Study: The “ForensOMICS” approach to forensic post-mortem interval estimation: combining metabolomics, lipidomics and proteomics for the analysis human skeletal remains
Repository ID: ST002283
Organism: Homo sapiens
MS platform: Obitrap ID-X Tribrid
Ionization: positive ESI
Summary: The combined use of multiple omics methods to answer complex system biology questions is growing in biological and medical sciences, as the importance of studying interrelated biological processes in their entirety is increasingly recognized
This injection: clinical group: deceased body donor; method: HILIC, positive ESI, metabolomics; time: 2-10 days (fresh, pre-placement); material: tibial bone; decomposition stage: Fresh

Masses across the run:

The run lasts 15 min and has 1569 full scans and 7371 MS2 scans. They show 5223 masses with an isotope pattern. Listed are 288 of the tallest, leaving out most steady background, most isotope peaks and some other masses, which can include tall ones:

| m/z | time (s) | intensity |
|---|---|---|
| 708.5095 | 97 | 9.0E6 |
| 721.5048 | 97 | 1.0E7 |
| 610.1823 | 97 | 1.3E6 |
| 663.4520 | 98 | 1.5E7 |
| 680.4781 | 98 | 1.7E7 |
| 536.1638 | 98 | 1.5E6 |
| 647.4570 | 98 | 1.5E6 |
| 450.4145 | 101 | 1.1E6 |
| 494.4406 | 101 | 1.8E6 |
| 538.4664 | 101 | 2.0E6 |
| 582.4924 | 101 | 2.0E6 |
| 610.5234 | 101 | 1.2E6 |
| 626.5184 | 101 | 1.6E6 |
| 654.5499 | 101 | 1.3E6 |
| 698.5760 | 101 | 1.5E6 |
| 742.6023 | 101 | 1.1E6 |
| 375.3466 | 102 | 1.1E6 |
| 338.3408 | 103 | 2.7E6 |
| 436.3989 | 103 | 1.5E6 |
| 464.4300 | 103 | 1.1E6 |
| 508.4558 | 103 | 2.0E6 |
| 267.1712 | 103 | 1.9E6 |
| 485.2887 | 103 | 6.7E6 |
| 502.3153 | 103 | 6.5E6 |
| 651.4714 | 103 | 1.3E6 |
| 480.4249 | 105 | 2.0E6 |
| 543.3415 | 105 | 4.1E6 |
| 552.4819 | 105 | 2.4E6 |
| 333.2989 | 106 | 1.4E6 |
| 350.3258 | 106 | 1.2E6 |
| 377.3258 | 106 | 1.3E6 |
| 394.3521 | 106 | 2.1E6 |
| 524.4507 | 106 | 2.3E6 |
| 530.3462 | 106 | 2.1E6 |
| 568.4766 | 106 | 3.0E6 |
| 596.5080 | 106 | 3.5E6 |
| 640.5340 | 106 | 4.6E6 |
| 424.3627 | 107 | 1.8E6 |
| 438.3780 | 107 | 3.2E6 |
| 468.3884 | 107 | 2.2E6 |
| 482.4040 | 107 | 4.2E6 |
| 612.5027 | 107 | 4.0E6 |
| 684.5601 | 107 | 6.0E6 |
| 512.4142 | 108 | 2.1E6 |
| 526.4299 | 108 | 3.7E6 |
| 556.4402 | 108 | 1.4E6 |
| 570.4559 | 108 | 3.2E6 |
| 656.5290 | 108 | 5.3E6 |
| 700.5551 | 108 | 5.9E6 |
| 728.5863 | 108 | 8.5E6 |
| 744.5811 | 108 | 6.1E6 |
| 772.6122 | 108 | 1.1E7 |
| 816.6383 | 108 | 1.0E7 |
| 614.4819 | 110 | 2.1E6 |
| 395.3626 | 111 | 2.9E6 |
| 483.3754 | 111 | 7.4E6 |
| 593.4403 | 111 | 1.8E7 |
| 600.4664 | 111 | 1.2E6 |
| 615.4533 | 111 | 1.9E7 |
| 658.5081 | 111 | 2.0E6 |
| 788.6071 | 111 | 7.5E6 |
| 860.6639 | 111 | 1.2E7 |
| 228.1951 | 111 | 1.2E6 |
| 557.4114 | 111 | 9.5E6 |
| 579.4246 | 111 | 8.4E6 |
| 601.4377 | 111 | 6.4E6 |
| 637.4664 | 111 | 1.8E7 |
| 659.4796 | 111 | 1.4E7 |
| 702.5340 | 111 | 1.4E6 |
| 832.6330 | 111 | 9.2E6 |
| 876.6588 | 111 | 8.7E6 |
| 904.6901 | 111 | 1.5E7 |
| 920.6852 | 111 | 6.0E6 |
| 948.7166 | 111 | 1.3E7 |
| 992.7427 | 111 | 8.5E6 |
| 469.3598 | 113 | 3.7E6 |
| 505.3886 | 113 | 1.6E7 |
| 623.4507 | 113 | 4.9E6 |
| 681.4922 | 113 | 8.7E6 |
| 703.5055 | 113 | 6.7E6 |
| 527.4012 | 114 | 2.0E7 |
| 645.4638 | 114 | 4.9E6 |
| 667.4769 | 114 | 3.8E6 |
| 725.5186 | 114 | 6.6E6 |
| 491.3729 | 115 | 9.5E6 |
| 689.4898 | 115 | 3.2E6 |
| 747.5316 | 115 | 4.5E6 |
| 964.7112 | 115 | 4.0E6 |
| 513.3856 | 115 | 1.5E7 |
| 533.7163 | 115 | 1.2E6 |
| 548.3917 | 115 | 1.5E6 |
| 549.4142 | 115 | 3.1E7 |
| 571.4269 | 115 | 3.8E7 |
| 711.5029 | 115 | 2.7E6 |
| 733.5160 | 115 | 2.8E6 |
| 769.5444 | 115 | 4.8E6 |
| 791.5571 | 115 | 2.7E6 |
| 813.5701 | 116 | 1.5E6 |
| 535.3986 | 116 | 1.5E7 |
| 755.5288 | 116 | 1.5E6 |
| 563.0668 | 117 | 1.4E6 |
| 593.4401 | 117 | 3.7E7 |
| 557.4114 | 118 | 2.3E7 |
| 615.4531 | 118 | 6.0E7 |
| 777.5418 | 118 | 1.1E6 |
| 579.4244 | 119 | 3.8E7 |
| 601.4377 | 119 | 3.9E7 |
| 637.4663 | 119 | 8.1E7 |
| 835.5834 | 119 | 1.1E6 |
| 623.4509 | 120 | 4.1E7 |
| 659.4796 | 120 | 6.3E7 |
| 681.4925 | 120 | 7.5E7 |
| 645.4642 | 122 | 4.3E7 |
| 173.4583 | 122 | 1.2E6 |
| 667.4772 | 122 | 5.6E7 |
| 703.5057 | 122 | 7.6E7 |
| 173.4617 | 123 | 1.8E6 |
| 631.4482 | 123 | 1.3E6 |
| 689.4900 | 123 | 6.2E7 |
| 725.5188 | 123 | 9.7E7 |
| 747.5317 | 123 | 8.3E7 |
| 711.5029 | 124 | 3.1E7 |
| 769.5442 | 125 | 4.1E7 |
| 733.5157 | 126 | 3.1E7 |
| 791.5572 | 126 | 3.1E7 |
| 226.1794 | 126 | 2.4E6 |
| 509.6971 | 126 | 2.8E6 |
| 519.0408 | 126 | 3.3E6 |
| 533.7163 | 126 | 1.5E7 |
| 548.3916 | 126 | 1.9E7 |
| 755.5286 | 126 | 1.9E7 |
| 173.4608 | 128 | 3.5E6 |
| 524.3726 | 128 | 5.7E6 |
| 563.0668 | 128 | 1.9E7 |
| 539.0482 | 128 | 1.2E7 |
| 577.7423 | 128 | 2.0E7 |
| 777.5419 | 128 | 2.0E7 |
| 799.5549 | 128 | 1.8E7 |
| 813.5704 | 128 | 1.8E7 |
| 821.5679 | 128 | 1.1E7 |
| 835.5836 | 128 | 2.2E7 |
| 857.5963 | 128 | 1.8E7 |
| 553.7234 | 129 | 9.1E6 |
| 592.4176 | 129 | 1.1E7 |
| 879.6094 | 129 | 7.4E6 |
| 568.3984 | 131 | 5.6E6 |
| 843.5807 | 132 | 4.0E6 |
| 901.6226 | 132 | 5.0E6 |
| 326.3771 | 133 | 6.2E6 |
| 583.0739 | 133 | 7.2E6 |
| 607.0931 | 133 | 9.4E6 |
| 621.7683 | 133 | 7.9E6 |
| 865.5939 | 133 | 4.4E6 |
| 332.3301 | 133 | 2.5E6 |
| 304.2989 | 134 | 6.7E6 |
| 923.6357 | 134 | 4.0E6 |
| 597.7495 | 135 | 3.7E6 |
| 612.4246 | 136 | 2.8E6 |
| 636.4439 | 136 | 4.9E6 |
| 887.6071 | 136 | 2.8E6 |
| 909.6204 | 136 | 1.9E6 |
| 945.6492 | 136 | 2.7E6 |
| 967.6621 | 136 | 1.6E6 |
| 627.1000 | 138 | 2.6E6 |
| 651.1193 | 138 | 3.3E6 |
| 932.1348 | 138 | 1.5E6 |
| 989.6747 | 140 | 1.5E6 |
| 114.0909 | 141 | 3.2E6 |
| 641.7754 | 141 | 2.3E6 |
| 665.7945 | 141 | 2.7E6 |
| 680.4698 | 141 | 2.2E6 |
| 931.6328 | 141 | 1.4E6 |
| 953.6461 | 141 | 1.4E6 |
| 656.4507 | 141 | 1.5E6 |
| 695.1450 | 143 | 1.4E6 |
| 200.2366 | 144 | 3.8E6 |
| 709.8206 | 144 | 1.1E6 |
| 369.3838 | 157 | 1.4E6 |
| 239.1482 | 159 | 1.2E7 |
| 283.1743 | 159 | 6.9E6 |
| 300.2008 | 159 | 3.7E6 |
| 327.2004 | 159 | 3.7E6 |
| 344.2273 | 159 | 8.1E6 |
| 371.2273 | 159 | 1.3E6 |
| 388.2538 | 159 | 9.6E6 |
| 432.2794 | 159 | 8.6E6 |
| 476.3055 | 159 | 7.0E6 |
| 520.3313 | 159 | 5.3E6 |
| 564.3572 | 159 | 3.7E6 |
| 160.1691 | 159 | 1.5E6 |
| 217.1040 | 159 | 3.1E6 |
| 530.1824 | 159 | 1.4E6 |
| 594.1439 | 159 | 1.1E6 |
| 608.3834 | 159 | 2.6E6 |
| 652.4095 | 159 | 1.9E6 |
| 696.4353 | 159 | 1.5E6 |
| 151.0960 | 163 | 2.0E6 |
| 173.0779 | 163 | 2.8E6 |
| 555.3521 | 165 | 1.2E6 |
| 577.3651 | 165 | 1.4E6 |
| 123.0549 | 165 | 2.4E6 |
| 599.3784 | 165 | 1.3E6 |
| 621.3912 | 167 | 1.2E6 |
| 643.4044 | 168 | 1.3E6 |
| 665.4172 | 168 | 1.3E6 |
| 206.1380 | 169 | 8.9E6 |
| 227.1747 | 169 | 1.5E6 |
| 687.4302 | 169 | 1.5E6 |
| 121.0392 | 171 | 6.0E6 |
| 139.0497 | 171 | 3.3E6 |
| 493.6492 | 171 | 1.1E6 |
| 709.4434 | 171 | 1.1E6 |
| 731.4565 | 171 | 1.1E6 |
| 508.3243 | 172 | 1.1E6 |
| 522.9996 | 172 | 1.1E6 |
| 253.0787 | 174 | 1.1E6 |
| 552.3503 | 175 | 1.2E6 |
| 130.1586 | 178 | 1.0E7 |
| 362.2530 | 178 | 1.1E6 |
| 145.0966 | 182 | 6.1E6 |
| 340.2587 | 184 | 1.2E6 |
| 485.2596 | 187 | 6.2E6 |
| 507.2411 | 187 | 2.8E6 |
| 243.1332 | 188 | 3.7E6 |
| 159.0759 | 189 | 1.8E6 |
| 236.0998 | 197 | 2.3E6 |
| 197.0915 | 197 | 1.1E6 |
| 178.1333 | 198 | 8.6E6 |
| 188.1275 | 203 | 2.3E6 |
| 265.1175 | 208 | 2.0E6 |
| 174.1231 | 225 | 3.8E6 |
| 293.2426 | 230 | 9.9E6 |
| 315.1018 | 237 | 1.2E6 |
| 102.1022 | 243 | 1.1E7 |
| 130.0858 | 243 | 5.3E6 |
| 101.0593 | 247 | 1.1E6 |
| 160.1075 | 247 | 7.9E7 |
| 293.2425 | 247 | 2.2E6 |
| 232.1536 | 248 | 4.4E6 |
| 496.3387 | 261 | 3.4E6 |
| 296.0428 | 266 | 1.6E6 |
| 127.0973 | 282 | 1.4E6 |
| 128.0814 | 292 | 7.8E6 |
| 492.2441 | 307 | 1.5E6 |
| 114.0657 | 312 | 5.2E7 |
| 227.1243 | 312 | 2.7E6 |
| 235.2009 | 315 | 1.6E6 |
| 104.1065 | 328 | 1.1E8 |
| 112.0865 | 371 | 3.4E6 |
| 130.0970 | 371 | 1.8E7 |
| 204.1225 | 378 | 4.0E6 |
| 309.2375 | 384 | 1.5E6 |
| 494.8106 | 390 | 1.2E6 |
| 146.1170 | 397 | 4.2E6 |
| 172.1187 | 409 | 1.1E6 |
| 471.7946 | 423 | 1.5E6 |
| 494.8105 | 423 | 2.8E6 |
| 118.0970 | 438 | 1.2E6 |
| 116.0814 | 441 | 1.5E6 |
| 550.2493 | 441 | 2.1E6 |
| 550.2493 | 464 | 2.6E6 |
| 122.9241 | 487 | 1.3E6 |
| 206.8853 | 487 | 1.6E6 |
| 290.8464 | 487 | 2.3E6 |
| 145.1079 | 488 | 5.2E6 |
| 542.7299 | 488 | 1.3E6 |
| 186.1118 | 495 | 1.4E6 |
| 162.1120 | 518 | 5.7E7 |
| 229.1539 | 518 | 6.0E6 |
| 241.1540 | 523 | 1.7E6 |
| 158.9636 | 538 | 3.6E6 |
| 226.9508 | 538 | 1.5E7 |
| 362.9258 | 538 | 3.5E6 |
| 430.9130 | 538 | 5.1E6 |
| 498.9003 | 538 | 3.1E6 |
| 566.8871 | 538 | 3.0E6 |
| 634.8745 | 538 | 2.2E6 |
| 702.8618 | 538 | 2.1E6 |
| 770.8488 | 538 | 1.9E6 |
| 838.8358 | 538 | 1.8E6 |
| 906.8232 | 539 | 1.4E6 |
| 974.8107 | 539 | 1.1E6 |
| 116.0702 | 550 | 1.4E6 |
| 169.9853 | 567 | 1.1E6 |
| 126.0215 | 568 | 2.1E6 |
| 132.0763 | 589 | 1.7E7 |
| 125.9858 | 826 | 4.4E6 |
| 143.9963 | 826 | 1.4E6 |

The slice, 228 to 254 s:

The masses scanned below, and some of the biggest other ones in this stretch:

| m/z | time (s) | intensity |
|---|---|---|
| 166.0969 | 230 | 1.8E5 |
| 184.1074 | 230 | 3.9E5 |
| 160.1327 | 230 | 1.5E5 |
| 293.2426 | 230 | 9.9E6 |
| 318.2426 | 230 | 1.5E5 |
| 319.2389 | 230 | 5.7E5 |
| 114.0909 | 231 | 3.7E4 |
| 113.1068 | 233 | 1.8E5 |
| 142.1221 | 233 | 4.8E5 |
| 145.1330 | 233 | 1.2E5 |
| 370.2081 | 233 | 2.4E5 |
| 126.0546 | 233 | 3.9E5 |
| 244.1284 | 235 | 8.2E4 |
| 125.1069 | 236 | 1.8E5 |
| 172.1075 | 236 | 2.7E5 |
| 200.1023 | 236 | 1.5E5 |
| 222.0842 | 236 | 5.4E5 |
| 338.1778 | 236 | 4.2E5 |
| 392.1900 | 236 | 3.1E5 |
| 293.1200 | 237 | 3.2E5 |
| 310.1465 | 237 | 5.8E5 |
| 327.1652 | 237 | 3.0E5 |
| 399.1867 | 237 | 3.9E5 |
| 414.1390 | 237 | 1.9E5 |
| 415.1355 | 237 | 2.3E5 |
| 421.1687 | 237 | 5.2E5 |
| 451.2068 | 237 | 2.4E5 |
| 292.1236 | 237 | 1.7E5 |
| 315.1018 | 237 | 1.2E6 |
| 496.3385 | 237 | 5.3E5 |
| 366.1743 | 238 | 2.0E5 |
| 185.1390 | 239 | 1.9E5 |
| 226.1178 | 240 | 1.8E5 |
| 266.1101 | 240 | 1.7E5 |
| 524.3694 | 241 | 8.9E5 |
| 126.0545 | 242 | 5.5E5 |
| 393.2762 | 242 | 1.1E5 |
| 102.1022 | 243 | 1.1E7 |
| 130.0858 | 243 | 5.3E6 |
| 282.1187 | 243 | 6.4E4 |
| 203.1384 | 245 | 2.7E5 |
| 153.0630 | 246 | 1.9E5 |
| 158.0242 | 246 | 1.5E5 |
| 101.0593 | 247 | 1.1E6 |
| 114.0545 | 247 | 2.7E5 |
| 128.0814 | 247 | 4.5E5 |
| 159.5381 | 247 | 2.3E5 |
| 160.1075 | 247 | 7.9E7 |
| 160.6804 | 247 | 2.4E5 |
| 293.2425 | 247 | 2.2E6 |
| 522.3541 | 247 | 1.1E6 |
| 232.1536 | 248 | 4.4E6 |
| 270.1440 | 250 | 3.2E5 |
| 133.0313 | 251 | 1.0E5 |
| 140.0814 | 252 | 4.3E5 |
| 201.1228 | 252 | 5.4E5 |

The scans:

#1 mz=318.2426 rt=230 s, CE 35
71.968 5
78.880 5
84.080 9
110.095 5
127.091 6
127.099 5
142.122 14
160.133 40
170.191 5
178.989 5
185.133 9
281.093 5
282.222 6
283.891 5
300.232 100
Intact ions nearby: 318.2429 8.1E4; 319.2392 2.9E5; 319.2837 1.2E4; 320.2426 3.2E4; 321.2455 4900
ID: Neutral losses: H2O to 300.232.

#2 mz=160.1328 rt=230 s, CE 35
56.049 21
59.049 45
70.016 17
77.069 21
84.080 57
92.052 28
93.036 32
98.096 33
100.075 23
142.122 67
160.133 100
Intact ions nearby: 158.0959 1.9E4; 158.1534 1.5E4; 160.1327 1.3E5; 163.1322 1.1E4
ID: Ion formula C8H18NO2+; adduct and structure open. Possibly formed in the source. Confidence 1.00.
Peak assignments:
  56.049 = C3H6N+ (loss of C5H12O2)
  59.049 = C3H7O+ (loss of C5H11NO)
  84.080 = C5H10N+ (loss of C3H8O2)
  98.096 = C6H12N+ (loss of C2H6O2)
  100.075 = C5H10NO+ (loss of C3H8O)
  142.122 = C8H16NO+ (loss of H2O)
  160.133 = C8H18NO2+ (precursor)

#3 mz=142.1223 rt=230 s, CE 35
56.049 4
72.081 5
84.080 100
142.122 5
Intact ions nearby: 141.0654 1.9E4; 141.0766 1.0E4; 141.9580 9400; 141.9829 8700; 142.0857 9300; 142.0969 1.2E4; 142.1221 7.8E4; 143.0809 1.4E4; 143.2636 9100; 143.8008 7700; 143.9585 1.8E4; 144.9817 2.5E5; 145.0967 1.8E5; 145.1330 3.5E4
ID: Ion formula C8H16NO+; adduct and structure open. Possibly formed in the source. Confidence 1.00.
Peak assignments:
  56.049 = C3H6N+ (loss of C5H10O)
  72.081 = C4H10N+ (loss of C4H6O)
  84.080 = C5H10N+ (loss of C3H6O)
  142.122 = C8H16NO+ (precursor)

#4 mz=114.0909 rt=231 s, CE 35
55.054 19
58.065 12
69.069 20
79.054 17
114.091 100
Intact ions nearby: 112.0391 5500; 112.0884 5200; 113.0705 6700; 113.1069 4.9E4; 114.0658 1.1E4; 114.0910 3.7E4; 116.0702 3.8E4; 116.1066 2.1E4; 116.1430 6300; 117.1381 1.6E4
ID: Ion formula C6H12NO+; adduct and structure open. Confidence 0.99.
Peak assignments:
  55.054 = C4H7+ (loss of C2H5NO)
  58.065 = C3H8N+ (loss of C3H4O)
  69.069 = C5H9+ (loss of CH3NO)
  79.054 = C6H7+ (loss of H2O + NH3)
  114.091 = C6H12NO+ (precursor)
Ranked candidates for C6H11NO [M+H]+:
  0.22 Caprolactam, OC1=NCCCCC1
  0.78 none of these

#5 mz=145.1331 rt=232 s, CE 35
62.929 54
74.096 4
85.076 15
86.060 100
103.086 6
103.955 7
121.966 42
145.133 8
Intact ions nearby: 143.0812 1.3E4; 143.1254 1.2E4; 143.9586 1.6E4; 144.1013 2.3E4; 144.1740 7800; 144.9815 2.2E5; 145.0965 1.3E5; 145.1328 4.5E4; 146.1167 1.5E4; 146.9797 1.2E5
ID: Ion C7H17N2O+, likely [M+H]+ of C7H16N2O; structure open. Confidence 0.94.
Peak assignments:
  74.096 = C4H12N+ (loss of C3H5NO)
  85.076 = C4H9N2+ (loss of C3H8O)
  86.060 = C4H8NO+ (loss of C3H9N)
  103.086 = C4H11N2O+ (loss of C3H6)
  145.133 = C7H17N2O+ (precursor)

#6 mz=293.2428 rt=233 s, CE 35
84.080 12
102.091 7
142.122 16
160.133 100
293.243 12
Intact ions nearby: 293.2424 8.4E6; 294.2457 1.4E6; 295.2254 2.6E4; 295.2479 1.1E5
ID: [M+H]+ of Edetol (C14H32N2O4); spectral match. CC(O)CN(CCN(CC(C)O)CC(C)O)CC(C)O. (Organonitrogen compounds).
Peak assignments:
  84.080 = C5H10N+
  102.091 = C5H12NO+ (loss of C9H21NO3)
  142.122 = C8H16NO+
  160.133 = C8H18NO2+ (piece *CCN(CC(C)O)CC(C)O)
  293.243 = C14H33N2O4+ (precursor)

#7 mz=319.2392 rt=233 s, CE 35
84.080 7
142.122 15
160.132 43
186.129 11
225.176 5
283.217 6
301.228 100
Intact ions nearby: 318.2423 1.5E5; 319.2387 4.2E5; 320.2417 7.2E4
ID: Neutral losses: H2O to 301.228.

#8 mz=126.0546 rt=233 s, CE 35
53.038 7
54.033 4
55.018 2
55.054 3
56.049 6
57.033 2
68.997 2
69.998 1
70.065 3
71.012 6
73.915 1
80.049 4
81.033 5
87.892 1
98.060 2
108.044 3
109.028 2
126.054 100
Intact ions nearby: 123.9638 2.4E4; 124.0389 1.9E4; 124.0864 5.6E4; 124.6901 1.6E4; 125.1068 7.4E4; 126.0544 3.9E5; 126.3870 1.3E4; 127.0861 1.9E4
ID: Ion formula C6H8NO2+; adduct and structure open. Confidence 1.00.
Peak assignments:
  53.038 = C4H5+ (loss of C2H3NO2)
  54.033 = C3H4N+ (loss of C3H4O2)
  55.018 = C3H3O+ (loss of C3H5NO)
  55.054 = C4H7+ (loss of C2HNO2)
  56.049 = C3H6N+ (loss of C3H2O2)
  57.033 = C3H5O+ (loss of C3H3NO)
  68.997 = C3HO2+ (loss of C3H7N)
  70.065 = C4H8N+ (loss of C2O2)
  71.012 = C3H3O2+ (loss of C3H5N)
  80.049 = C5H6N+ (loss of CH2O2)
  81.033 = C5H5O+ (loss of CH3NO)
  98.060 = C5H8NO+ (loss of CO)
  108.044 = C6H6NO+ (loss of H2O)
  109.028 = C6H5O2+ (loss of NH3)
  126.054 = C6H8NO2+ (precursor)

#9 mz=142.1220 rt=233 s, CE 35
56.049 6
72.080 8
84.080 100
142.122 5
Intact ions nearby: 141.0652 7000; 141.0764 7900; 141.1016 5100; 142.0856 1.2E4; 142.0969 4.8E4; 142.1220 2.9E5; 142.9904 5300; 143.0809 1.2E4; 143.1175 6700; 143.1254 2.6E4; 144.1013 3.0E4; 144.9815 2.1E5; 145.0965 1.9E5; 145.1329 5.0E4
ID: Ion formula C8H16NO+; adduct and structure open. Possibly formed in the source. Confidence 1.00.
Peak assignments:
  56.049 = C3H6N+ (loss of C5H10O)
  72.080 = C4H10N+ (loss of C4H6O)
  84.080 = C5H10N+ (loss of C3H6O)
  142.122 = C8H16NO+ (precursor)

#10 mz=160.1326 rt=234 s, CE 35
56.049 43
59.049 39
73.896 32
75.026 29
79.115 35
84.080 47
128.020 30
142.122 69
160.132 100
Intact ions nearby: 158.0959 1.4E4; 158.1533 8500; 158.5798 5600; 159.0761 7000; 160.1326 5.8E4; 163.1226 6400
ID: Appears at about the same time as scan 6, which has this ion among its fragments, so it may be a piece formed before the scan. Going by this scan only: Ion formula C8H18NO2+; adduct and structure open. Possibly formed in the source. Confidence 0.98.
Peak assignments:
  56.049 = C3H6N+ (loss of C5H12O2)
  59.049 = C3H7O+ (loss of C5H11NO)
  84.080 = C5H10N+ (loss of C3H8O2)
  142.122 = C8H16NO+ (loss of H2O)
  160.132 = C8H18NO2+ (precursor)

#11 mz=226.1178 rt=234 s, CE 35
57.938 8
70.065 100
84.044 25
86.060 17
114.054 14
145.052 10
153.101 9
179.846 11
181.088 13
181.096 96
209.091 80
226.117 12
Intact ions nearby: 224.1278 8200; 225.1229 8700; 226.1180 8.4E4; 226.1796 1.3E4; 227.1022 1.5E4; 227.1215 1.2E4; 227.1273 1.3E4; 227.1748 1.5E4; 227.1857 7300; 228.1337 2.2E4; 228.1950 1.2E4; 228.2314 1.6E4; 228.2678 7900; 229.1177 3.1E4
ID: Ion formula C10H16N3O3+; adduct and structure open. Confidence 1.00.
Peak assignments:
  70.065 = C4H8N+ (loss of C6H8N2O3)
  84.044 = C4H6NO+ (loss of C6H10N2O2)
  86.060 = C4H8NO+ (loss of C6H8N2O2)
  114.054 = C5H8NO2+ (loss of C5H8N2O)
  145.052 = C9H7NO+•
  153.101 = C8H13N2O+ (loss of C2H3NO2)
  181.096 = C9H13N2O2+ (loss of CH3NO)
  209.091 = C10H13N2O3+ (loss of NH3)
  226.117 = C10H16N3O3+ (precursor)

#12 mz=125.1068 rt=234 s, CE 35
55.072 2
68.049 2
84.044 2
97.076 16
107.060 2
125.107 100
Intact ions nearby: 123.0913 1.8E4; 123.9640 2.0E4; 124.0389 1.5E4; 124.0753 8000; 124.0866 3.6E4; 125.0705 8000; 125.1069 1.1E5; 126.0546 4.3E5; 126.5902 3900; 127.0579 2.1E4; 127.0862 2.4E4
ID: Ion formula C7H13N2+; adduct and structure open. Confidence 1.00.
Peak assignments:
  68.049 = C4H6N+ (loss of C3H7N)
  97.076 = C5H9N2+ (loss of C2H4)
  125.107 = C7H13N2+ (precursor)

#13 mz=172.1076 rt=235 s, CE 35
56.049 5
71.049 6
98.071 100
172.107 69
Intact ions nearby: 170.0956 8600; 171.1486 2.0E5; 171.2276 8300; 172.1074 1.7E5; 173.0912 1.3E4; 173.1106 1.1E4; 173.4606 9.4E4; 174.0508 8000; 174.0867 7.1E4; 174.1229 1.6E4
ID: Ion C7H14N3O2+, likely [M+H]+ of C7H13N3O2; structure open. Confidence 0.97.
Peak assignments:
  56.049 = C3H6N+ (loss of C4H8N2O2)
  71.049 = C4H7O+ (loss of C3H7N3O)
  98.071 = C4H8N3+ (loss of C3H6O2)
  172.107 = C7H14N3O2+ (precursor)

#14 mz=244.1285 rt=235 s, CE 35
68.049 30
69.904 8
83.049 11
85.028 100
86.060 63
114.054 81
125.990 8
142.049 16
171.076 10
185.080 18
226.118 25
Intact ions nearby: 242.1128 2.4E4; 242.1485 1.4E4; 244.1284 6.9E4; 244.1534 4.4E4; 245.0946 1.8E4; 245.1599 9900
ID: Ion formula C10H18N3O4+; adduct and structure open. Confidence 0.99. Likely class: Carboxylic acids and derivatives.
Peak assignments:
  68.049 = C4H6N+ (loss of C6H12N2O4)
  83.049 = C5H7O+ (loss of C5H11N3O3)
  85.028 = C4H5O2+ (loss of C6H13N3O2)
  86.060 = C4H8NO+ (loss of C6H10N2O3)
  114.054 = C5H8NO2+ (loss of C5H10N2O2)
  142.049 = C6H8NO3+ (loss of C4H10N2O)
  171.076 = C7H11N2O3+ (loss of C3H7NO)
  185.080 = C9H13O4+ (loss of CH5N3)
  226.118 = C10H16N3O3+ (loss of H2O)

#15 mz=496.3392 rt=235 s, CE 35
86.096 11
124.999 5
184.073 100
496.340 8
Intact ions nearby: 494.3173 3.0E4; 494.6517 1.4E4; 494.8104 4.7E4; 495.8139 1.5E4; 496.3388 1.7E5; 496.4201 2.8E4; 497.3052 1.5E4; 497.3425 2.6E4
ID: Ion formula C24H51NO7P+; adduct and structure open. Confidence 1.00. Likely class: Glycerophospholipids.
Peak assignments:
  86.096 = C5H12N+
  124.999 = C2H6O4P+
  184.073 = C5H15NO4P+
  496.340 = C24H51NO7P+ (precursor)

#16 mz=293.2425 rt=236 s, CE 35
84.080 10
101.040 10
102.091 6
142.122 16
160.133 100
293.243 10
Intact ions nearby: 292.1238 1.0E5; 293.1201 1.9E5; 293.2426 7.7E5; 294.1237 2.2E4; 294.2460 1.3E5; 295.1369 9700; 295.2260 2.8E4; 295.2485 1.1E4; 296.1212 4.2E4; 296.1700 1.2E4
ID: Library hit: Edetol; C14H32N2O4; [M+H]+; CC(O)CN(CCN(CC(C)O)CC(C)O)CC(C)O. Belongs to Organonitrogen compounds.
Peak assignments:
  84.080 = C5H10N+
  102.091 = C5H12NO+ (loss of C9H21NO3)
  142.122 = C8H16NO+
  160.133 = C8H18NO2+ (piece *CCN(CC(C)O)CC(C)O)
  293.243 = C14H33N2O4+ (precursor)

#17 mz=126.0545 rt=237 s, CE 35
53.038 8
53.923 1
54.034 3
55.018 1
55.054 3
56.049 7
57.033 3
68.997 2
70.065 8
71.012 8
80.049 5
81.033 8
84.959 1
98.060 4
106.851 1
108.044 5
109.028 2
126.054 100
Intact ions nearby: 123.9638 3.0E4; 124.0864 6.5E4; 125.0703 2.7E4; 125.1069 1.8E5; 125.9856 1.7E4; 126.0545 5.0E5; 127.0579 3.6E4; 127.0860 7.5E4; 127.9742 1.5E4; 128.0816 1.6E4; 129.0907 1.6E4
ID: Ion formula C6H8NO2+; adduct and structure open. Confidence 1.00.
Peak assignments:
  53.038 = C4H5+ (loss of C2H3NO2)
  54.034 = C3H4N+ (loss of C3H4O2)
  55.018 = C3H3O+ (loss of C3H5NO)
  55.054 = C4H7+ (loss of C2HNO2)
  56.049 = C3H6N+ (loss of C3H2O2)
  57.033 = C3H5O+ (loss of C3H3NO)
  68.997 = C3HO2+ (loss of C3H7N)
  70.065 = C4H8N+ (loss of C2O2)
  71.012 = C3H3O2+ (loss of C3H5N)
  80.049 = C5H6N+ (loss of CH2O2)
  81.033 = C5H5O+ (loss of CH3NO)
  98.060 = C5H8NO+ (loss of CO)
  108.044 = C6H6NO+ (loss of H2O)
  109.028 = C6H5O2+ (loss of NH3)
  126.054 = C6H8NO2+ (precursor)

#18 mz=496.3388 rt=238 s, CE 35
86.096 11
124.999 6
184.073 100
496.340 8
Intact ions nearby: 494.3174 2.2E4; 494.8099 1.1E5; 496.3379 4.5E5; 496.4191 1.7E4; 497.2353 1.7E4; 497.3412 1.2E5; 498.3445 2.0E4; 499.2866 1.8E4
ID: Ion formula C24H51NO7P+; adduct and structure open. Confidence 1.00. Likely class: Glycerophospholipids.
Peak assignments:
  86.096 = C5H12N+
  124.999 = C2H6O4P+
  184.073 = C5H15NO4P+
  496.340 = C24H51NO7P+ (precursor)

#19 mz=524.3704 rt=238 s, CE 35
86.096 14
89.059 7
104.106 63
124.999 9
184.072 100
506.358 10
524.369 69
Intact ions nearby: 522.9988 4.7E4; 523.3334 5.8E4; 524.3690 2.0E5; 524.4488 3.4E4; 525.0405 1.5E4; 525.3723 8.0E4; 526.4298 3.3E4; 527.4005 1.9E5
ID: Level 3: LPC 18:0 | C26H54NO7P | [M+H]+.
Peak assignments:
  86.096 = C5H12N+
  104.106 = C5H14NO+
  124.999 = C2H6O4P+
  184.072 = C5H15NO4P+
  506.358 = C26H53NO6P+ (loss of H2O)
  524.369 = C26H55NO7P+ (precursor)

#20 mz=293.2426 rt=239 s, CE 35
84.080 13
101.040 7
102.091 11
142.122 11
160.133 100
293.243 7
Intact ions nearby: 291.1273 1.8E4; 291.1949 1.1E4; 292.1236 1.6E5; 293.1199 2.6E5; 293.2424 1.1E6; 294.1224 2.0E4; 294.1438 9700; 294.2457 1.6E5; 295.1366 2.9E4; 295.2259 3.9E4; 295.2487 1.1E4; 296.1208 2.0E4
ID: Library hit: Edetol; C14H32N2O4; [M+H]+; CC(O)CN(CCN(CC(C)O)CC(C)O)CC(C)O. Compound class: Organic nitrogen compounds > Organonitrogen compounds.
Peak assignments:
  84.080 = C5H10N+
  102.091 = C5H12NO+ (loss of C9H21NO3)
  142.122 = C8H16NO+
  160.133 = C8H18NO2+ (piece *CCN(CC(C)O)CC(C)O)
  293.243 = C14H33N2O4+ (precursor)

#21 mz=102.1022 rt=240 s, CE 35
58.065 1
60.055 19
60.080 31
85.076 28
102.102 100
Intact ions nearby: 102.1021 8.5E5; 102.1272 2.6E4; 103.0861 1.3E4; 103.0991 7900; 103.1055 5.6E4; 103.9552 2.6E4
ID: Ion formula C4H12N3+; adduct and structure open. Confidence 1.00. Likely class: Organonitrogen compounds.
Peak assignments:
  58.065 = C3H8N+ (loss of CH4N2)
  60.080 = C3H10N+ (loss of CH2N2)
  85.076 = C4H9N2+ (loss of NH3)
  102.102 = C4H12N3+ (precursor)

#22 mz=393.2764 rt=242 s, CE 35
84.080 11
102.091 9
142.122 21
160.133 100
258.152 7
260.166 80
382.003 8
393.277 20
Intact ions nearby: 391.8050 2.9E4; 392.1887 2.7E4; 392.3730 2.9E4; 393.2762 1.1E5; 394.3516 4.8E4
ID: Unassigned.

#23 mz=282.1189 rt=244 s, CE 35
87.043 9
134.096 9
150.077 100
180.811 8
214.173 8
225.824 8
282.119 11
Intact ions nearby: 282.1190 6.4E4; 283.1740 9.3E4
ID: Ion formula probably C11H16N5O4+. Confidence 0.88.
Peak assignments:
  87.043 = C4H7O2+ (loss of C7H9N5O2)
  134.096 = C9H12N+ (loss of C2H4N4O4)
  150.077 = C6H8N5+ (loss of C5H8O4)
  282.119 = C11H16N5O4+ (precursor)

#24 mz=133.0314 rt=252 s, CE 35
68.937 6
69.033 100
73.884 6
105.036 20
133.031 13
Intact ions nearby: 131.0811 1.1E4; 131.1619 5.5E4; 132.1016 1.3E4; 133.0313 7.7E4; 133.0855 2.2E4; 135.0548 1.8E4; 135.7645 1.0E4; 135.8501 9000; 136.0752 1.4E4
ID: Ion formula C5H9O2S+; adduct and structure open. Confidence 0.97.
Peak assignments:
  69.033 = C4H5O+ (loss of CH4OS)
  105.036 = C4H9OS+ (loss of CO)
  133.031 = C5H9O2S+ (precursor)

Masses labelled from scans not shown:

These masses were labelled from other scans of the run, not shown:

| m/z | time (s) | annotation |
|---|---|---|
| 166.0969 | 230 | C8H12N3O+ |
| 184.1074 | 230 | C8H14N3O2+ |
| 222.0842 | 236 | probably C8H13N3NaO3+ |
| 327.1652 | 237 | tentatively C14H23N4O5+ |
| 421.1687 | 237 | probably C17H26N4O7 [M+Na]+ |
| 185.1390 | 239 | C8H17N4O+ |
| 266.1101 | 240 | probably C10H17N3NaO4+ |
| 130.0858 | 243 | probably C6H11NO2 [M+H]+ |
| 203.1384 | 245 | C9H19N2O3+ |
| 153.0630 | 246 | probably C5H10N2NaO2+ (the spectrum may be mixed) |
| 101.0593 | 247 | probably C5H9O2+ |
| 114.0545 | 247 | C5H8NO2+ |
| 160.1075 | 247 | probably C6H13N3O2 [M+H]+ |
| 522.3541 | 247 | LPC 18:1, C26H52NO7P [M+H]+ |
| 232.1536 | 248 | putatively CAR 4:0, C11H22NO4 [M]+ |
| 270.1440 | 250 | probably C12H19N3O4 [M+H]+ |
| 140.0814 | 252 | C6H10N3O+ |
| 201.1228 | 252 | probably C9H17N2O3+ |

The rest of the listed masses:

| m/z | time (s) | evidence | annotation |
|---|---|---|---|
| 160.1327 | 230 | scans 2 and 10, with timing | C8H18NO2+, probably an in-source fragment of the molecule that gives 293.2426 (putatively Edetol), usually a lab contaminant |
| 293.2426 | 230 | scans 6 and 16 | putatively Edetol, C14H32N2O4 [M+H]+, usually a lab contaminant |
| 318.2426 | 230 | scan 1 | unlabelled |
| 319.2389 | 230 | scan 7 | unlabelled |
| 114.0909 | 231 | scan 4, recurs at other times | C6H12NO+ (perhaps background, or a peak's tail) |
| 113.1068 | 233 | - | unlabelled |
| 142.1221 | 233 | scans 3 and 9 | C8H16NO+ |
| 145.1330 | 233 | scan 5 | probably C7H16N2O [M+H]+ |
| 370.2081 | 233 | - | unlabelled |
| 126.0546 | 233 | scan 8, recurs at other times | C6H8NO2+ (perhaps background, or a peak's tail) |
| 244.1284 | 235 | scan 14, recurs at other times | C10H18N3O4+ (perhaps background, or a peak's tail) |
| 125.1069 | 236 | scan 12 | C7H13N2+ |
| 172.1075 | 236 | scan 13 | probably C7H13N3O2 [M+H]+ |
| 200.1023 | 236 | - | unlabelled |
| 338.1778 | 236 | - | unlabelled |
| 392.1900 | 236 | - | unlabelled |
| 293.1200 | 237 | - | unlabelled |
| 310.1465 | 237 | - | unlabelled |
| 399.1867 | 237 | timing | probably [M+H]+ of the molecule that gives 421.1687 (C17H26N4O7) |
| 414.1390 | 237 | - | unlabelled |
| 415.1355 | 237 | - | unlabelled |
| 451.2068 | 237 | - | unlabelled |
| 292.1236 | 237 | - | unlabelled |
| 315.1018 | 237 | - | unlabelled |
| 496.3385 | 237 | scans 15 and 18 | C24H51NO7P+ |
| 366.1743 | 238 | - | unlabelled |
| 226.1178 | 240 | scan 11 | C10H16N3O3+ |
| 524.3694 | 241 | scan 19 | LPC 18:0, C26H54NO7P [M+H]+ |
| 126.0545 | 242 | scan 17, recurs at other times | C6H8NO2+ (perhaps background, or a peak's tail) |
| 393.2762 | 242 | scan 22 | unlabelled |
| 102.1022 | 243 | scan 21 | C4H12N3+ |
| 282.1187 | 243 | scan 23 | tentatively C11H16N5O4+ |
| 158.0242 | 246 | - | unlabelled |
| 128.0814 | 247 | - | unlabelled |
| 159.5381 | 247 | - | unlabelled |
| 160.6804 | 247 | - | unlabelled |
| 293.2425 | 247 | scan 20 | putatively Edetol, C14H32N2O4 [M+H]+, usually a lab contaminant |
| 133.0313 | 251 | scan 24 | C5H9O2S+ |

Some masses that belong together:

- At 230 s, 2 masses probably come from one molecule, putatively Edetol (C14H32N2O4), usually a lab contaminant: 293.2426 [M+H]+ and 160.1327 fragment.
- At 237 s, 2 masses probably come from one molecule, C17H26N4O7: 421.1687 [M+Na]+ and 399.1867 [M+H]+.